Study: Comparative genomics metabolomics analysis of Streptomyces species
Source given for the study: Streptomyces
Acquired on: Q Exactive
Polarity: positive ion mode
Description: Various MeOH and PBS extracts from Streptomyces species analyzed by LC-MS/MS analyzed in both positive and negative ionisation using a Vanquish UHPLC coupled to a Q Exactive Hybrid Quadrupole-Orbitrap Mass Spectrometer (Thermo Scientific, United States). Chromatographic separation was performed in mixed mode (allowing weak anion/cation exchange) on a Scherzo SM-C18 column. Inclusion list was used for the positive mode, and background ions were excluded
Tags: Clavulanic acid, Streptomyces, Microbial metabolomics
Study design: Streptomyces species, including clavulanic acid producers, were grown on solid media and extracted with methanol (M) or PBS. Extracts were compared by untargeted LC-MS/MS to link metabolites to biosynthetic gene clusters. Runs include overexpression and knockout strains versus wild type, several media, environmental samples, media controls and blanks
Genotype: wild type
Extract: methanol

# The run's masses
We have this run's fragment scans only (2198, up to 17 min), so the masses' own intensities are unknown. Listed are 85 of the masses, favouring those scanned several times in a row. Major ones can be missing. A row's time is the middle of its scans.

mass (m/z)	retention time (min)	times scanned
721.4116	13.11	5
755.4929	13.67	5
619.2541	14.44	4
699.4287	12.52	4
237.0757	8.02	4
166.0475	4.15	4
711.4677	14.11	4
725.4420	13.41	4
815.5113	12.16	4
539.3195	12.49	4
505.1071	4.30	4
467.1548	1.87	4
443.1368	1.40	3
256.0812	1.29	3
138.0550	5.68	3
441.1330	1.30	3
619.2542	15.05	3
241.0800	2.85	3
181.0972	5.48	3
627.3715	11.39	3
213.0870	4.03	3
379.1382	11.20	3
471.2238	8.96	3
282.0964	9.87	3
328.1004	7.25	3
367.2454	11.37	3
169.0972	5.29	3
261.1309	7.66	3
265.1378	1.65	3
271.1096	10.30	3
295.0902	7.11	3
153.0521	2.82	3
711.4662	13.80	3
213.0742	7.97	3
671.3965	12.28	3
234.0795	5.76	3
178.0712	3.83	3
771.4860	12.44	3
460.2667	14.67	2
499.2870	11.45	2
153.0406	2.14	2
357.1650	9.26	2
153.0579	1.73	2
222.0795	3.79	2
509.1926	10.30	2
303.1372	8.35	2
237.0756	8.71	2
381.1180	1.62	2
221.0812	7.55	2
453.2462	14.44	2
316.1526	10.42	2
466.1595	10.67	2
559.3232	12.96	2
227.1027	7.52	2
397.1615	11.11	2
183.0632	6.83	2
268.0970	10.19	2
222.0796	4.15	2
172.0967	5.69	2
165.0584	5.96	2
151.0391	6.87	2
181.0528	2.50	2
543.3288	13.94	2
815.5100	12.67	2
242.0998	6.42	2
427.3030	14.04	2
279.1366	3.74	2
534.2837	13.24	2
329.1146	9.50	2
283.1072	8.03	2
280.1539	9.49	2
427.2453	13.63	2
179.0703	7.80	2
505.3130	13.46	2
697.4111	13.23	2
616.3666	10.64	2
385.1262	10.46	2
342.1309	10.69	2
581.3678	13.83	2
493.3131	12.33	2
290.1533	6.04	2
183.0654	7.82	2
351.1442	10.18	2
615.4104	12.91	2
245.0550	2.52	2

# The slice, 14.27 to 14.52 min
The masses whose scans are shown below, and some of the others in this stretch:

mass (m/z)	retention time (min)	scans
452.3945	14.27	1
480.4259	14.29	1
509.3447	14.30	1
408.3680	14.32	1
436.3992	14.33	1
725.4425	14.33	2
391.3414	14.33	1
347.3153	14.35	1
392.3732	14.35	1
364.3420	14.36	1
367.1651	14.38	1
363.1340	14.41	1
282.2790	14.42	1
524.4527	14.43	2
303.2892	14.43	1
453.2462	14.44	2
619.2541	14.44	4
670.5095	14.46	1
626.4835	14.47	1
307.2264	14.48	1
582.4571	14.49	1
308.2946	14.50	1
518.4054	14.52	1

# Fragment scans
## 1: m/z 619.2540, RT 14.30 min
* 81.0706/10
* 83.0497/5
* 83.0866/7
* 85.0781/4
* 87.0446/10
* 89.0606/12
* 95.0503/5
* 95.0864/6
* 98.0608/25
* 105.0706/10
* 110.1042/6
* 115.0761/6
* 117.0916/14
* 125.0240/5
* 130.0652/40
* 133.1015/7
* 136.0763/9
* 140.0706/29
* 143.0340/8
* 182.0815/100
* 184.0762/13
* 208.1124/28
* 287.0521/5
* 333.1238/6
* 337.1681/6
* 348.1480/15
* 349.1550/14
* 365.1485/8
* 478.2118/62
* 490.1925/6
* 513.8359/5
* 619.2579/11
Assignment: Small ions: 140.0706 C7H10NO2+, 136.0763 C8H10NO+, 133.1015 C10H13+, 130.0652 C9H8N+, 125.0240 C6H5O3+, 117.0916 C6H13O2+, 115.0761 C6H11O2+, 105.0706 C8H9+, 98.0608 C5H8NO+, 87.0446 C4H7O2+, 83.0497 C5H7O+, 81.0706 C6H9+. Possible markers: 130.0652 (indole methylene). Formula: undetermined. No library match.

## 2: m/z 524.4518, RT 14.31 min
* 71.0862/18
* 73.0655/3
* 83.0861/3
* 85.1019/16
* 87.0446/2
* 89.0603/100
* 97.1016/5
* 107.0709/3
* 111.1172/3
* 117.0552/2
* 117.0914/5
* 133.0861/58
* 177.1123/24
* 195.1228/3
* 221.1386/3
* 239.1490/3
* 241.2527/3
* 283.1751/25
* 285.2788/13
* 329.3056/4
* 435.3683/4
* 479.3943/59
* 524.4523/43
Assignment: C28H62NO7+; most likely C28H58O7 as [M+NH4]+. No structure assigned.
Candidates for C28H58O7 [M+NH4]+, with the chance of each:
- CCCCCCCCCCCCCCCCOCCOCCOCCOCCOCCOCCO (50%)
- not listed (50%)
Fragment ions:
- m/z 71.0862 C5H11+
- m/z 85.1019 C6H13+
- m/z 97.1016 C7H13+
- m/z 117.0914 C6H13O2+
- m/z 283.1751 C12H27O7+
- m/z 285.2788 C18H37O2+
- m/z 479.3943 C26H55O7+ (loss of C2H7N)
- m/z 524.4523 precursor

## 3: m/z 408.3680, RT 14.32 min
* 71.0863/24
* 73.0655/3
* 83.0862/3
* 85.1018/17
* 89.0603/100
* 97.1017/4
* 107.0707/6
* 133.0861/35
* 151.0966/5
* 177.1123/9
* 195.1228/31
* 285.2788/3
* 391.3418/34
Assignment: Tentatively 2-[2-[2-(2-tetradecoxyethoxy)ethoxy]ethoxy]ethanol, CCCCCCCCCCCCCCOCCOCCOCCOCCO or a related isomer (C22H46O5, [M+NH4]+). Class: Organooxygen compounds.
Fragment ions:
- m/z 71.0863 C5H11+
- m/z 85.1018 C6H13+
- m/z 107.0707 C4H11O3+
- m/z 151.0966 C6H15O4+
- m/z 195.1228 C8H19O5+
- m/z 391.3418 C22H47O5+ (loss of NH3)

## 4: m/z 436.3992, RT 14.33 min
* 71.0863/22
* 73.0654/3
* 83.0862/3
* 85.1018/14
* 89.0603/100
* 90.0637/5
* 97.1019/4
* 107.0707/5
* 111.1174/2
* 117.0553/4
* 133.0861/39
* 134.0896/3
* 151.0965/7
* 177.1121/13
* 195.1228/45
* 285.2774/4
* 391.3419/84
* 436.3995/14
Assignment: Tentatively 2-[2-[2-(2-hexadecoxyethoxy)ethoxy]ethoxy]ethanol, CCCCCCCCCCCCCCCCOCCOCCOCCOCCO or a related isomer (C24H50O5, [M+NH4]+).
Fragment ions:
- m/z 71.0863 C5H11+
- m/z 85.1018 C6H13+
- m/z 107.0707 C4H11O3+
- m/z 151.0965 C6H15O4+
- m/z 195.1228 C8H19O5+
- m/z 391.3419 C22H47O5+ (loss of C2H7N)
- m/z 436.3995 precursor

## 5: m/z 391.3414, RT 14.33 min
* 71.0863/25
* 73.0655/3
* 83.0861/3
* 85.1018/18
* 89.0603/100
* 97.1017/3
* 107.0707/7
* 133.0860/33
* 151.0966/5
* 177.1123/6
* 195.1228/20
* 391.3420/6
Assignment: Appears at about the same time as scan 3, and together they fit one molecule, C22H46O5, as [M+NH4]+ there and [M+H]+ here. So this ion is probably C22H47O5+.
Fragment ions:
- m/z 71.0863 C5H11+
- m/z 85.1018 C6H13+
- m/z 107.0707 C4H11O3+
- m/z 151.0966 C6H15O4+
- m/z 195.1228 C8H19O5+ (loss of C14H28)
- m/z 391.3420 precursor

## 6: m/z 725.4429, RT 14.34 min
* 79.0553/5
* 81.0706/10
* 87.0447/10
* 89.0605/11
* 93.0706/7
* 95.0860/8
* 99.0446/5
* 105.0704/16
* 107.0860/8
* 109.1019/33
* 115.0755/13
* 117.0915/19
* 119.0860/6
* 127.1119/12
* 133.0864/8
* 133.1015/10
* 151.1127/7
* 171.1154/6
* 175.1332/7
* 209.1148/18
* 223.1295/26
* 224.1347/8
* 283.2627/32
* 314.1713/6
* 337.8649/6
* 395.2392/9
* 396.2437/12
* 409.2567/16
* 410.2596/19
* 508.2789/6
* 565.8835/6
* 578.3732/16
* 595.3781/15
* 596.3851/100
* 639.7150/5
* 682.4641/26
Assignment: Small ions: 151.1127 C10H15O+, 133.1015 C10H13+, 133.0864 C6H13O3+, 127.1119 C8H15O+, 119.0860 C9H11+, 117.0915 C6H13O2+, 115.0755 C6H11O2+, 109.1019 C8H13+, 107.0860 C8H11+, 105.0704 C8H9+, 99.0446 C5H7O2+, 95.0860 C7H11+, 93.0706 C7H9+, 87.0447 C4H7O2+, 81.0706 C6H9+. Formula: undetermined. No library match.

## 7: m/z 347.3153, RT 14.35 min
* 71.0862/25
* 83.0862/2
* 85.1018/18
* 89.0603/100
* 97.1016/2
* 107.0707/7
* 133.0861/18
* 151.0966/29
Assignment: Ion formula C20H43O4+; adduct and structure open. Class: Organooxygen compounds.
Fragment ions:
- m/z 71.0862 C5H11+
- m/z 85.1018 C6H13+
- m/z 107.0707 C4H11O3+
- m/z 151.0966 C6H15O4+ (loss of C14H28)

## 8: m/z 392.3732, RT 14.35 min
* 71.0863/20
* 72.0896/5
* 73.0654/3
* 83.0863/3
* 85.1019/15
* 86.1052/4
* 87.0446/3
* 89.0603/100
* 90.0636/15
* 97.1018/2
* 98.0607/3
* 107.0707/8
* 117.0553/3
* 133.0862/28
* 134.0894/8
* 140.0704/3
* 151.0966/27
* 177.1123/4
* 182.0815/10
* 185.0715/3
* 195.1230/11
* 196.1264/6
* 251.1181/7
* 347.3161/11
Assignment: C22H50NO4+; most likely C22H46O4 as [M+NH4]+. No structure assigned. Class: Organooxygen compounds.
Candidates for C22H46O4 [M+NH4]+, with the chance of each:
- 2-[2-(2-hexadecoxyethoxy)ethoxy]ethanol, CCCCCCCCCCCCCCCCOCCOCCOCCO (50%)
- not listed (50%)
Fragment ions:
- m/z 71.0863 C5H11+
- m/z 85.1019 C6H13+
- m/z 107.0707 C4H11O3+
- m/z 151.0966 C6H15O4+
- m/z 347.3161 C20H43O4+ (loss of C2H7N)

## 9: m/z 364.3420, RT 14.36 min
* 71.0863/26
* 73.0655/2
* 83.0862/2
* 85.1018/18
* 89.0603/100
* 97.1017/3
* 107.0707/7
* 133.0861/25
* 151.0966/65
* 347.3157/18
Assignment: Tentatively 2-[2-(2-tetradecoxyethoxy)ethoxy]ethanol, CCCCCCCCCCCCCCOCCOCCOCCO or a related isomer (C20H42O4, [M+NH4]+). Class: Organooxygen compounds.
Fragment ions:
- m/z 71.0863 C5H11+
- m/z 85.1018 C6H13+
- m/z 107.0707 C4H11O3+
- m/z 151.0966 C6H15O4+
- m/z 347.3157 C20H43O4+ (loss of NH3)

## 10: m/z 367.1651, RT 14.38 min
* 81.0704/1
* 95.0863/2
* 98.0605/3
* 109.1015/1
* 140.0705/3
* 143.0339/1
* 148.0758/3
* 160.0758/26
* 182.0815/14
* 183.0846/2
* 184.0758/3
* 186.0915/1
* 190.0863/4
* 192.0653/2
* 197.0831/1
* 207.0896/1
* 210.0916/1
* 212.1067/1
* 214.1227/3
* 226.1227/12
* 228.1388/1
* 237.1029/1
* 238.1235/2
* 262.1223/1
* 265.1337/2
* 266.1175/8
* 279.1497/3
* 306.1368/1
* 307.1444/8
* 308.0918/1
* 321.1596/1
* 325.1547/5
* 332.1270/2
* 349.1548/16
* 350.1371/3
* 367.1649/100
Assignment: C21H23N2O4+; most likely C21H22N2O4 as [M+H]+. No structure assigned.
Candidates for C21H22N2O4 [M+H]+, with the chance of each:
- Speradine a, CC(=O)C1=C(O)C2C3C4C(=O)N(C)c5cccc(c54)CC3C(C)(C)N2C1=O (23%)
- not listed (77%)
Fragment ions:
- m/z 81.0704 C6H9+
- m/z 95.0863 C7H11+
- m/z 98.0605 C5H8NO+
- m/z 140.0705 C7H10NO2+
- m/z 148.0758 C9H10NO+
- m/z 160.0758 C10H10NO+
- m/z 182.0815 C9H12NO3+ (loss of C12H11NO)
- m/z 184.0758 C12H10NO+ (loss of C9H13NO3)
- m/z 190.0863 C11H12NO2+ (loss of C10H11NO2)
- m/z 192.0653 C10H10NO3+ (loss of C11H13NO)
- m/z 210.0916 C14H12NO+ (loss of C7H11NO3)
- m/z 212.1067 C14H14NO+ (loss of C7H9NO3)
- m/z 214.1227 C14H16NO+ (loss of C7H7NO3)
- m/z 226.1227 C15H16NO+ (loss of C6H7NO3)
- m/z 237.1029 C15H13N2O+ (loss of C6H10O3)
- m/z 238.1235 C16H16NO+ (loss of C5H7NO3)
- m/z 265.1337 C17H17N2O+ (loss of C4H6O3)
- m/z 266.1175 C17H16NO2+ (loss of C4H7NO2)
- m/z 279.1497 C18H19N2O+ (loss of C3H4O3)
- m/z 307.1444 C19H19N2O2+ (loss of C2H4O2)
- m/z 321.1596 C20H21N2O2+ (loss of CH2O2)
- m/z 325.1547 C19H21N2O3+ (loss of C2H2O)
- m/z 349.1548 C21H21N2O3+ (loss of H2O)
- m/z 367.1649 precursor

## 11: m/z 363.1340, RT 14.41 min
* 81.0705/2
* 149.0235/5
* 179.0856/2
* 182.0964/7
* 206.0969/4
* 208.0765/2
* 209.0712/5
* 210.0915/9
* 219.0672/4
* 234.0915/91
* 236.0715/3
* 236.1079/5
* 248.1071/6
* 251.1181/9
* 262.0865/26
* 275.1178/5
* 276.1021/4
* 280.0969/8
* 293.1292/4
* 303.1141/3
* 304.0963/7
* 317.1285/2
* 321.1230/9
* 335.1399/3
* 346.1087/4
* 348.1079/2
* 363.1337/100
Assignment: C21H19N2O4+; most likely C21H18N2O4 as [M+H]+. No structure assigned.
Fragment ions:
- m/z 149.0235 C8H5O3+
- m/z 182.0964 C13H12N+ (loss of C8H7NO4)
- m/z 206.0969 C15H12N+ (loss of C6H7NO4)
- m/z 209.0712 C13H9N2O+ (loss of C8H10O3)
- m/z 210.0915 C14H12NO+ (loss of C7H7NO3)
- m/z 234.0915 C16H12NO+ (loss of C5H7NO3)
- m/z 236.1079 C16H14NO+ (loss of C5H5NO3)
- m/z 248.1071 C17H14NO+ (loss of C4H5NO3)
- m/z 251.1181 C16H15N2O+ (loss of C5H4O3)
- m/z 262.0865 C17H12NO2+ (loss of C4H7NO2)
- m/z 275.1178 C18H15N2O+ (loss of C3H4O3)
- m/z 276.1021 C18H14NO2+ (loss of C3H5NO2)
- m/z 280.0969 C17H14NO3+ (loss of C4H5NO)
- m/z 293.1292 C18H17N2O2+ (loss of C3H2O2)
- m/z 346.1087 C21H16NO4+ (loss of NH3)
- m/z 363.1337 precursor

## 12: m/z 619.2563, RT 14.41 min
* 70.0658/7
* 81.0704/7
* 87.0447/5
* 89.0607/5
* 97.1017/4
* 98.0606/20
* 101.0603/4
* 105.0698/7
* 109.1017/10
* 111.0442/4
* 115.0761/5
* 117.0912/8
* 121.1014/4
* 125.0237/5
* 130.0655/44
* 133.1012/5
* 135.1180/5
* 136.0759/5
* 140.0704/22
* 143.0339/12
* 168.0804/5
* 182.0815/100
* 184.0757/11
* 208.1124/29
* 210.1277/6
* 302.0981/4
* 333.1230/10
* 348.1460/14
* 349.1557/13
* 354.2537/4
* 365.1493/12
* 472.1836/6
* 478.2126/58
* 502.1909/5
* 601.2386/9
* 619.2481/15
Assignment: Small ions: 133.1012 C10H13+, 130.0655 C9H8N+, 125.0237 C6H5O3+, 117.0912 C6H13O2+, 115.0761 C6H11O2+, 109.1017 C8H13+, 105.0698 C8H9+, 98.0606 C5H8NO+, 81.0704 C6H9+, 70.0658 C4H8N+. Possible markers: 130.0655 (indole methylene). Formula: undetermined. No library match.

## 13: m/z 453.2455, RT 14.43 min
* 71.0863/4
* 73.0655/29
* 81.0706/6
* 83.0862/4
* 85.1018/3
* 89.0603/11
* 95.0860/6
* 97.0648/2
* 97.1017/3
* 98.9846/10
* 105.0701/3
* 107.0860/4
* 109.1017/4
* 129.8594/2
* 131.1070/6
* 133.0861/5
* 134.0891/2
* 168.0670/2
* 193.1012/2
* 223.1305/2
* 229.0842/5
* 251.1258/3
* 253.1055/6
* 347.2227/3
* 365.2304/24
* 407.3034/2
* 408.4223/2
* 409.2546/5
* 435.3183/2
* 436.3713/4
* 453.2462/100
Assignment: Small ions: 133.0861 C6H13O3+, 131.1070 C7H15O2+, 109.1017 C8H13+, 107.0860 C8H11+, 105.0701 C8H9+, 97.1017 C7H13+, 97.0648 C6H9O+, 95.0860 C7H11+, 89.0603 C4H9O2+, 85.1018 C6H13+, 83.0862 C6H11+, 81.0706 C6H9+, 73.0655 C4H9O+. Possible markers: 133.0861 (polyethylene glycol unit), 89.0603 (polyethylene glycol unit). Tentative formulas, best first: C22H38NaO8+ 0.24. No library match.

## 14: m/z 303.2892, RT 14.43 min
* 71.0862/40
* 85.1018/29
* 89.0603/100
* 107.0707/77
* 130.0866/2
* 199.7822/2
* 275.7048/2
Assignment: Tentatively 2-(2-tetradecoxyethoxy)ethanol, CCCCCCCCCCCCCCOCCOCCO or a related isomer (C18H38O3, [M+H]+).
Fragment ions:
- m/z 71.0862 C5H11+
- m/z 85.1018 C6H13+
- m/z 107.0707 C4H11O3+ (loss of C14H28)

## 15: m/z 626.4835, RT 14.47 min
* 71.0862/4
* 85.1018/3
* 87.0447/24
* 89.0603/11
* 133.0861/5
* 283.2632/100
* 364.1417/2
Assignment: C32H68NO10+; most likely C32H64O10 as [M+NH4]+. No structure assigned.
Candidates for C32H64O10 [M+NH4]+, with the chance of each:
- CCCCCCCCCCCCCCCC(=O)OCCOCCOCCOCCOCCOCCOCCOCCO (48%)
- not listed (52%)
Fragment ions:
- m/z 87.0447 C4H7O2+
- m/z 89.0603 C4H9O2+
- m/z 133.0861 C6H13O3+
- m/z 283.2632 C18H35O2+

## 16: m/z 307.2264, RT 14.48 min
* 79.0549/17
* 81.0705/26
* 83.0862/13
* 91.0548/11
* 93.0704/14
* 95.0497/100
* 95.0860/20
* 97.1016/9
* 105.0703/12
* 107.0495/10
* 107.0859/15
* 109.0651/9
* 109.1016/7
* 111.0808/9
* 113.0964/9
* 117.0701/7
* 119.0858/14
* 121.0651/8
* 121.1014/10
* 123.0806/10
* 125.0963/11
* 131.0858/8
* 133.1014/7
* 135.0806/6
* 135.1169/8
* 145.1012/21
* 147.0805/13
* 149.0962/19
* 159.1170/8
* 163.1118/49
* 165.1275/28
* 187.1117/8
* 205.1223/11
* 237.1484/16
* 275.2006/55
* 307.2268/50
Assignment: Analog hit: FA 18:3;O2 | [M+H-H2O]+ | delta +14.0157 | +CH2. (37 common, 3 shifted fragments) That gives C19H31O3+. Most simply one more CH2 (methylated form or homolog), position undetermined. The link is tentative.
Fragment ions:
- m/z 79.0549 C6H7+
- m/z 81.0705 C6H9+
- m/z 83.0862 C6H11+
- m/z 91.0548 C7H7+
- m/z 93.0704 C7H9+
- m/z 95.0497 C6H7O+
- m/z 95.0860 C7H11+
- m/z 97.1016 C7H13+
- m/z 105.0703 C8H9+
- m/z 107.0495 C7H7O+
- m/z 107.0859 C8H11+
- m/z 109.0651 C7H9O+ (loss of C12H22O2)
- m/z 109.1016 C8H13+ (loss of C11H18O3)
- m/z 111.0808 C7H11O+ (loss of C12H20O2)
- m/z 113.0964 C7H13O+ (loss of C12H18O2)
- m/z 117.0701 C9H9+ (loss of C10H22O3)
- m/z 119.0858 C9H11+ (loss of C10H20O3)
- m/z 121.0651 C8H9O+ (loss of C11H22O2)
- m/z 121.1014 C9H13+ (loss of C10H18O3)
- m/z 123.0806 C8H11O+ (loss of C11H20O2)
- m/z 125.0963 C8H13O+ (loss of C11H18O2)
- m/z 131.0858 C10H11+ (loss of C9H20O3)
- m/z 133.1014 C10H13+ (loss of C9H18O3)
- m/z 135.0806 C9H11O+ (loss of C10H20O2)
- m/z 135.1169 C10H15+ (loss of C9H16O3)
- m/z 145.1012 C11H13+ (loss of C8H18O3)
- m/z 147.0805 C10H11O+ (loss of C9H20O2)
- m/z 149.0962 C10H13O+ (loss of C9H18O2)
- m/z 159.1170 C12H15+ (loss of C7H16O3)
- m/z 163.1118 C11H15O+ (loss of C8H16O2)
- m/z 165.1275 C11H17O+ (loss of C8H14O2)
- m/z 205.1223 C13H17O2+ (loss of C6H14O)
- m/z 237.1484 C14H21O3+ (loss of C5H10)
- m/z 275.2006 C18H27O2+ (loss of CH4O)
- m/z 307.2268 precursor

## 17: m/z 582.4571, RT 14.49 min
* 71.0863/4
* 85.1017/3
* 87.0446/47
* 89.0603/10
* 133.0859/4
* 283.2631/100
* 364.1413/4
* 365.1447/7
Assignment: C30H64NO9+; most likely C30H60O9 as [M+NH4]+. No structure assigned.
Candidates for C30H60O9 [M+NH4]+, with the chance of each:
- CCCCCCCCCCCCCCCC(=O)OCCOCCOCCOCCOCCOCCOCCO (52%)
- not listed (48%)
Fragment ions:
- m/z 71.0863 C5H11+
- m/z 87.0446 C4H7O2+
- m/z 89.0603 C4H9O2+
- m/z 133.0859 C6H13O3+
- m/z 283.2631 C18H35O2+

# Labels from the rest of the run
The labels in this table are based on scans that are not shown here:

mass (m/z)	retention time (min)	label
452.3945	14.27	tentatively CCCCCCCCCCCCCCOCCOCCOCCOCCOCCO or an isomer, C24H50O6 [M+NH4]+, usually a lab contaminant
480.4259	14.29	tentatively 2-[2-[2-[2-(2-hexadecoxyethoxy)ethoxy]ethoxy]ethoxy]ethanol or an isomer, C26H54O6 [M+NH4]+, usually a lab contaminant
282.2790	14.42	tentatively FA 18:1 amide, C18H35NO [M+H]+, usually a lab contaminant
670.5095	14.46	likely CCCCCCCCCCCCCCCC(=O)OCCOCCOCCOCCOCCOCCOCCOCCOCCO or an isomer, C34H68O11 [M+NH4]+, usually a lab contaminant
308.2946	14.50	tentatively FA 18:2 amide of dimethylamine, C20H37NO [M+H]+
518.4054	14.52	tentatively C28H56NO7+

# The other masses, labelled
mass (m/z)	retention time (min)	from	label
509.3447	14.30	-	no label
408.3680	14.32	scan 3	tentatively 2-[2-[2-(2-tetradecoxyethoxy)ethoxy]ethoxy]ethanol or an isomer, C22H46O5 [M+NH4]+, usually a lab contaminant
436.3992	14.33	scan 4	tentatively 2-[2-[2-(2-hexadecoxyethoxy)ethoxy]ethoxy]ethanol or an isomer, C24H50O5 [M+NH4]+, usually a lab contaminant
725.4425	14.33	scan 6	no label
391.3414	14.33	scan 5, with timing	probably [M+H]+ of the molecule that gives 408.3680 (C22H46O5), usually a lab contaminant
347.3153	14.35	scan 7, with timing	probably [M+H]+ of the molecule that gives 364.3420 (tentatively 2-[2-(2-tetradecoxyethoxy)ethoxy]ethanol or an isomer), usually a lab contaminant
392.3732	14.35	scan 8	probably C22H46O4 [M+NH4]+
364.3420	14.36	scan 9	tentatively 2-[2-(2-tetradecoxyethoxy)ethoxy]ethanol or an isomer, C20H42O4 [M+NH4]+, usually a lab contaminant
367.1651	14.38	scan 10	probably C21H22N2O4 [M+H]+
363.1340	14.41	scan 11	probably C21H18N2O4 [M+H]+
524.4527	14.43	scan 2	probably C28H58O7 [M+NH4]+
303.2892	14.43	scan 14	tentatively 2-(2-tetradecoxyethoxy)ethanol or an isomer, C18H38O3 [M+H]+, usually a lab contaminant
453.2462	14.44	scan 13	no label
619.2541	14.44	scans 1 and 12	no label
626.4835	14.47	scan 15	probably C32H64O10 [M+NH4]+
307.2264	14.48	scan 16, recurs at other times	C19H31O3+ (perhaps background, or a peak's tail)
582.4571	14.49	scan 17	probably C30H60O9 [M+NH4]+

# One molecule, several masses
- At 14.32 min, 2 masses probably come from one molecule, tentatively 2-[2-[2-(2-tetradecoxyethoxy)ethoxy]ethoxy]ethanol or an isomer (C22H46O5), usually a lab contaminant: 408.3680 [M+NH4]+ and 391.3414 [M+H]+.
- At 14.36 min, 2 masses probably come from one molecule, tentatively 2-[2-(2-tetradecoxyethoxy)ethoxy]ethanol or an isomer (C20H42O4), usually a lab contaminant: 364.3420 [M+NH4]+ and 347.3153 [M+H]+.